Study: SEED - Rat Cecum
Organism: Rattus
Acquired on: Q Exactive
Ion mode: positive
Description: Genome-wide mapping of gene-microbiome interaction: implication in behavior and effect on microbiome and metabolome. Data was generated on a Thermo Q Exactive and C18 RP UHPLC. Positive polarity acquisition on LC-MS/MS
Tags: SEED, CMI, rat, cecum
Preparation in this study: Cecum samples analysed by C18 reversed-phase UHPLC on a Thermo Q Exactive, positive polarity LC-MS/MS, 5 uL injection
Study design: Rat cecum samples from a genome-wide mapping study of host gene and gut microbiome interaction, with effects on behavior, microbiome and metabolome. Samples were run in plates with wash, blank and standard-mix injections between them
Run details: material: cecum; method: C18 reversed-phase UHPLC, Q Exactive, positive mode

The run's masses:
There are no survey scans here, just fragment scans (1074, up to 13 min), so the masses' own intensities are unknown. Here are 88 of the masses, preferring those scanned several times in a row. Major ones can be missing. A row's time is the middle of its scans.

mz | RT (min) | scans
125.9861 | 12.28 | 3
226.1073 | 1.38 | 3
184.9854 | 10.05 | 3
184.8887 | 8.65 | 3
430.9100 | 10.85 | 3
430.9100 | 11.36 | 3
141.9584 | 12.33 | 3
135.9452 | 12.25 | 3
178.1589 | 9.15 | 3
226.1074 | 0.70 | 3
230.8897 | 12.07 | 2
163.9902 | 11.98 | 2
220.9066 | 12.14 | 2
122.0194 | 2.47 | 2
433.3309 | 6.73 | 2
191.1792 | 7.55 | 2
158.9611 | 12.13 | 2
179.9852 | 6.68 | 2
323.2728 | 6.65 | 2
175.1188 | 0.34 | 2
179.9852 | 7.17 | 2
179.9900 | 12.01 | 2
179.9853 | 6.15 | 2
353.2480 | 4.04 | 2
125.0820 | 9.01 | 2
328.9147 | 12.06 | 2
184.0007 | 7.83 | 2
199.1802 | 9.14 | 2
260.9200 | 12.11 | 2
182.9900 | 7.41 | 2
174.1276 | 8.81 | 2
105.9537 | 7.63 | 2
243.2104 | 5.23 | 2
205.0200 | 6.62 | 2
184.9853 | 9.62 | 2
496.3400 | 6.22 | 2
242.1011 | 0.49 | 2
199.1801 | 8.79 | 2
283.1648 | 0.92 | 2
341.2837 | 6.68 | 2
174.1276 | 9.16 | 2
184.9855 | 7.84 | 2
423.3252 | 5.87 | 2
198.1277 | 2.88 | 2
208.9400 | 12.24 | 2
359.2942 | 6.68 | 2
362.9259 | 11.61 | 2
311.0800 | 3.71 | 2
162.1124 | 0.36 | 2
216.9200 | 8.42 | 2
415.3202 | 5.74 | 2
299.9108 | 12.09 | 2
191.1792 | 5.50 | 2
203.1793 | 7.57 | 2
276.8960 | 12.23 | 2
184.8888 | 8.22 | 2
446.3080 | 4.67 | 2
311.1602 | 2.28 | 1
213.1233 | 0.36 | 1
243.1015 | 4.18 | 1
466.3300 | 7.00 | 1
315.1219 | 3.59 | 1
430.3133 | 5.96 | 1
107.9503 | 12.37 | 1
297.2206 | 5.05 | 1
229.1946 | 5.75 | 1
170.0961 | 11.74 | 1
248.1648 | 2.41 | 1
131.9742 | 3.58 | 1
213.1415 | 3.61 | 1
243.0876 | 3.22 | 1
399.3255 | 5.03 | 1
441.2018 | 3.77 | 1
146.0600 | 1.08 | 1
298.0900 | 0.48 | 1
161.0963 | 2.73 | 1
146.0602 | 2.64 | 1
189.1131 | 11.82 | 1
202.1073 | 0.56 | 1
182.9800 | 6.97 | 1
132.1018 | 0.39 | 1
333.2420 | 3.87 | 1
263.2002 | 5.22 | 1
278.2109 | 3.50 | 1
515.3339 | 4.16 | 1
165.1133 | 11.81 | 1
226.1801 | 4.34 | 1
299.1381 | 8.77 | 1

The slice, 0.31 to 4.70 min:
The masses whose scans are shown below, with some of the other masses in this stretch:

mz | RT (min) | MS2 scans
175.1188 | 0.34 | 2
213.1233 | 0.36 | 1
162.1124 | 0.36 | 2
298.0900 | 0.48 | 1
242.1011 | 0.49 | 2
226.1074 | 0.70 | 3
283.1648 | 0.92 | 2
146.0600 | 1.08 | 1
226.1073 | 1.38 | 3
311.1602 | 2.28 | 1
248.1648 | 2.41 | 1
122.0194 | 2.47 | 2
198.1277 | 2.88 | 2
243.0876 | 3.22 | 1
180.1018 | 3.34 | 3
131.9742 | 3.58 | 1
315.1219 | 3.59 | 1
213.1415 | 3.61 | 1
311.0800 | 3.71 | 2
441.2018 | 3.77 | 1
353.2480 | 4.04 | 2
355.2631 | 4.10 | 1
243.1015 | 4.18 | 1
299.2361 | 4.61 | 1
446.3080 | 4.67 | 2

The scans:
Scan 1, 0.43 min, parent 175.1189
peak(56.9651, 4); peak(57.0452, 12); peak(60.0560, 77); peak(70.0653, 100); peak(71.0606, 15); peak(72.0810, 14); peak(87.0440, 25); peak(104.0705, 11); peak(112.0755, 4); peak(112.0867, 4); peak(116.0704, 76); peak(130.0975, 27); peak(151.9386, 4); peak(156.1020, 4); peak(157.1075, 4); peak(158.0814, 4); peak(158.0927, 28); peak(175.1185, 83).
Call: Arginine, C6H14N4O2, [M+H]+, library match (level 2). SMILES N=C(N)NCCCC(N)C(=O)O.
Peaks: 175.1185: precursor; 158.0927: C6H12N3O2+; 157.1075: C6H13N4O+; 130.0975: C5H12N3O+; 116.0704: C5H10NO2+ from *CCCC(N)C(=O)O; 112.0867: C5H10N3+; 72.0810: C4H10N+; 70.0653: C4H8N+

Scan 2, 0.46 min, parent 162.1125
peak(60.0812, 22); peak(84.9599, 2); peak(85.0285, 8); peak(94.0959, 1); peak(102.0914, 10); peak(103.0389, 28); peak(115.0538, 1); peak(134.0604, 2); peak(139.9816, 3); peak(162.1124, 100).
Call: The ion is C7H16NO3+.
Peaks: 162.1124: precursor; 103.0389: C4H7O3+; 102.0914: C5H12NO+; 85.0285: C4H5O2+; 60.0812: C3H10N+

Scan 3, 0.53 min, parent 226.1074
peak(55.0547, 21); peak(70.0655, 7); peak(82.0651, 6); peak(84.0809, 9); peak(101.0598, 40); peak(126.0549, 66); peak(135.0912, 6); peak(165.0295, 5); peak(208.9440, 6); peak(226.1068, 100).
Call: Ion C11H16NO4+, likely [M+H]+ of C11H15NO4; structure open.
Chance of each structure for C11H15NO4 [M+H]+: 5-(3-hydroxy-2-methyl-4-oxo-1-pyridinyl)pentanoic acid, Cc1c(O)c(=O)ccn1CCCCC(=O)O, p=17%; Cc1cc(O)cc(=O)n1CCCCC(=O)O (in silico), p=6%; not listed, p=77%
Peaks: 226.1068: precursor; 126.0549: C6H8NO2+; 101.0598: C5H9O2+; 84.0809: C5H10N+; 82.0651: C5H8N+; 70.0655: C4H8N+; 55.0547: C4H7+

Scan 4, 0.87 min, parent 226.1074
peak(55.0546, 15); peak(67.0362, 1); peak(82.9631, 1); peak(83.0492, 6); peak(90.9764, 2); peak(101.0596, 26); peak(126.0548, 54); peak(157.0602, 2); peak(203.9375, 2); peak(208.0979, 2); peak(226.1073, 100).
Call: Best ion formula, uncertain: C11H16NO4+.
Chance of each structure for C11H15NO4 [M+H]+: 5-(3-hydroxy-2-methyl-4-oxo-1-pyridinyl)pentanoic acid, Cc1c(O)c(=O)ccn1CCCCC(=O)O, p=35%; not listed, p=65%
Peaks: 226.1073: precursor; 126.0548: C6H8NO2+; 101.0596: C5H9O2+; 83.0492: C5H7O+; 55.0546: C4H7+

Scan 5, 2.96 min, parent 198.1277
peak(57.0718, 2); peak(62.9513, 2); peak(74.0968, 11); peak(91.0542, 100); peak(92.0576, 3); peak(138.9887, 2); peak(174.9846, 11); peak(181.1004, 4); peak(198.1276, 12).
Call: The ion is C14H16N+.
Peaks: 198.1276: precursor; 181.1004: C14H13+; 91.0542: C7H7+

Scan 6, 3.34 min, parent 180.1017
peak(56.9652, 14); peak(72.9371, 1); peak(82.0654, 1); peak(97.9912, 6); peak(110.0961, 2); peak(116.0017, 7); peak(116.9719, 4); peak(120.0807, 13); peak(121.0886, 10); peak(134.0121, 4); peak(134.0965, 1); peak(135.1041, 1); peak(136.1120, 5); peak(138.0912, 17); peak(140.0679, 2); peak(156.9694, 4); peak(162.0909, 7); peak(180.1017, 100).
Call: The ion is C10H14NO2+.
Peaks: 180.1017: precursor; 162.0909: C10H12NO+; 138.0912: C8H12NO+; 136.1120: C9H14N+; 134.0965: C9H12N+; 121.0886: C8H11N+•; 120.0807: C8H10N+; 110.0961: C7H12N+; 82.0654: C5H8N+

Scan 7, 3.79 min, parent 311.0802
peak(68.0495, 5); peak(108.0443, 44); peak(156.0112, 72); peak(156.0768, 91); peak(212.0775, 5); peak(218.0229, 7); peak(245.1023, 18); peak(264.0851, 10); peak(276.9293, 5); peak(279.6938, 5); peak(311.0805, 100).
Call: Putatively Sulfadimethoxine (C12H14N4O4S, [M+H]+): COc1cc(NS(=O)(=O)c2ccc(N)cc2)nc(OC)n1 Stereochemistry is not determined.
Peaks: 311.0805: precursor; 245.1023: C12H13N4O2+; 218.0229: C6H8N3O4S+ from *S(=O)(=O)Nc1cc(OC)nc(OC)n1; 156.0768: C6H10N3O2+ from *Nc1cc(OC)nc(OC)n1; 156.0112: C6H6NO2S+ from *S(=O)(=O)c1ccc(N)cc1; 108.0443: C6H6NO+

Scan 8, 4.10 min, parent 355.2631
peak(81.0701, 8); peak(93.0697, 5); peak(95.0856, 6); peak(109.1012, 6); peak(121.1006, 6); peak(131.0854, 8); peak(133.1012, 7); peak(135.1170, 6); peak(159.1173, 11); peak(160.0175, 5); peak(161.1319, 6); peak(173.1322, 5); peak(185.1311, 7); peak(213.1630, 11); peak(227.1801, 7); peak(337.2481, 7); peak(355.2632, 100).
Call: The ion is C24H35O2+.
Chance of each structure for C24H38O4 [M+H-2H2O]+: 3a,7k-chenodeoxy-cholic-acid, CC(CCC(=O)O)C1CCC2C3C(=O)CC4CC(O)CCC4(C)C3CCC12C, p=18%; CC(CCC(=O)O)C1CCC2C3CC(=O)C4CC(O)CCC4(C)C3CCC12C, p=6%; 12alpha-hydroxy-3-oxo-5beta-cholan-24-oate, CC(CCC(=O)O)C1CCC2C3CCC4CC(=O)CCC4(C)C3CC(O)C12C, p=5%; not listed, p=71%
Peaks: 355.2632: precursor; 227.1801: C17H23+; 213.1630: C16H21+; 173.1322: C13H17+; 161.1319: C12H17+; 159.1173: C12H15+; 135.1170: C10H15+; 133.1012: C10H13+; 131.0854: C10H11+; 121.1006: C9H13+; 109.1012: C8H13+; 95.0856: C7H11+; 93.0697: C7H9+; 81.0701: C6H9+

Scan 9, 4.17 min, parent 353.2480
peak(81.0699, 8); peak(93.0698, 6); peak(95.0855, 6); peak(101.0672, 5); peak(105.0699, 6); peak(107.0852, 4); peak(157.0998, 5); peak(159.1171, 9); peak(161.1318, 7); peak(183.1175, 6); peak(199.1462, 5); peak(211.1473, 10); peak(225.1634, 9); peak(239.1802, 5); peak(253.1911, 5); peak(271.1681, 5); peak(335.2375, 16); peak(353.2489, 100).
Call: The ion is C24H33O2+.
Peaks: 353.2489: precursor; 335.2375: C24H31O+; 239.1802: C18H23+; 225.1634: C17H21+; 211.1473: C16H19+; 183.1175: C14H15+; 161.1318: C12H17+; 159.1171: C12H15+; 107.0852: C8H11+; 105.0699: C8H9+; 95.0855: C7H11+; 93.0698: C7H9+; 81.0699: C6H9+

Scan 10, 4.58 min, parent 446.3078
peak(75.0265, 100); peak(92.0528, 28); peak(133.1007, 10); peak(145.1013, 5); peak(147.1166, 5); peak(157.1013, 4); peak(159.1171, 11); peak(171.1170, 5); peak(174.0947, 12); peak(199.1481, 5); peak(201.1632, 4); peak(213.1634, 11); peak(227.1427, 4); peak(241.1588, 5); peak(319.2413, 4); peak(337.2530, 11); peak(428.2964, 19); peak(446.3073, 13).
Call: Best ion formula, uncertain: C27H44NO2S+.
Chance of each structure: CSCCNC(=O)CCC(C)C1CCC2C3C(O)C(O)C4CC(O)CCC4(C)C3CCC12C as [M+H-2H2O]+, p=17%; CSCCNC(=O)CCC(C)C1CCC2C3C(O)CC4CC(=O)CCC4(C)C3CCC12C as [M+H-H2O]+ (in silico), p=6%; not listed, p=77%
Peaks: 446.3073: precursor; 337.2530: C24H33O+; 241.1588: C17H21O+; 227.1427: C16H19O+; 213.1634: C16H21+; 201.1632: C15H21+; 199.1481: C15H19+; 174.0947: C8H16NOS+; 171.1170: C13H15+; 159.1171: C12H15+; 157.1013: C12H13+; 147.1166: C11H15+; 145.1013: C11H13+; 133.1007: C10H13+; 92.0528: C3H10NS+; 75.0265: C3H7S+

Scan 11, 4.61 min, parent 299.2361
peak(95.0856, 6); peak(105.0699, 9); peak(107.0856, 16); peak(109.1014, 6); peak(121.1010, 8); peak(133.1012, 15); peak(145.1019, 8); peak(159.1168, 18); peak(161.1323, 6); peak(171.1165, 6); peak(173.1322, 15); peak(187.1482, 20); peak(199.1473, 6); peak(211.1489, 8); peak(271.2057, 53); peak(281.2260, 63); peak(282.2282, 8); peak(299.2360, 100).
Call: The ion is C21H31O+.
Peaks: 299.2360: precursor; 281.2260: C21H29+; 271.2057: C19H27O+; 211.1489: C16H19+; 199.1473: C15H19+; 187.1482: C14H19+; 173.1322: C13H17+; 171.1165: C13H15+; 161.1323: C12H17+; 159.1168: C12H15+; 145.1019: C11H13+; 133.1012: C10H13+; 121.1010: C9H13+; 109.1014: C8H13+; 107.0856: C8H11+; 105.0699: C8H9+; 95.0856: C7H11+

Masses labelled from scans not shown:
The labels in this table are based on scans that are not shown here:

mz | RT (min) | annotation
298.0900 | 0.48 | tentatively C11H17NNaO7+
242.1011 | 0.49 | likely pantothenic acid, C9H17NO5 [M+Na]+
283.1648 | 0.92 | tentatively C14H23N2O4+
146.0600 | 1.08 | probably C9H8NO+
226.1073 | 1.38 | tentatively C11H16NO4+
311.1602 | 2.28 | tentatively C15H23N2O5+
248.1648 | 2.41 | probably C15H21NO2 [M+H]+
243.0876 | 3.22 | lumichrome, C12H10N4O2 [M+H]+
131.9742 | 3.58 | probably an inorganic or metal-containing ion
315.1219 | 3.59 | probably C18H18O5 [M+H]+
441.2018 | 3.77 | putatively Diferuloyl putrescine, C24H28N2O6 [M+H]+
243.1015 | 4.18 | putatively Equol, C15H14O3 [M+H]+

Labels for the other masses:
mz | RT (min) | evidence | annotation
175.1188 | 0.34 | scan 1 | putatively Arginine, C6H14N4O2 [M+H]+
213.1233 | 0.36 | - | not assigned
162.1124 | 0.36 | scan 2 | C7H16NO3+
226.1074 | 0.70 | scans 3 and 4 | probably C11H15NO4 [M+H]+
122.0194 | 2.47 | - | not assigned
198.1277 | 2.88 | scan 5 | C14H16N+
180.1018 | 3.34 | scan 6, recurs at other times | C10H14NO2+ (perhaps background, or a peak's tail)
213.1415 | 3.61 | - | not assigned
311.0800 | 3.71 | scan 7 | putatively Sulfadimethoxine, C12H14N4O4S [M+H]+, often an added standard
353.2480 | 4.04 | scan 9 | C24H33O2+
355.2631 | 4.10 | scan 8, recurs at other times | C24H35O2+ (perhaps background, or a peak's tail)
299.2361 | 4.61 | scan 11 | C21H31O+
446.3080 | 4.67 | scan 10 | tentatively C27H44NO2S+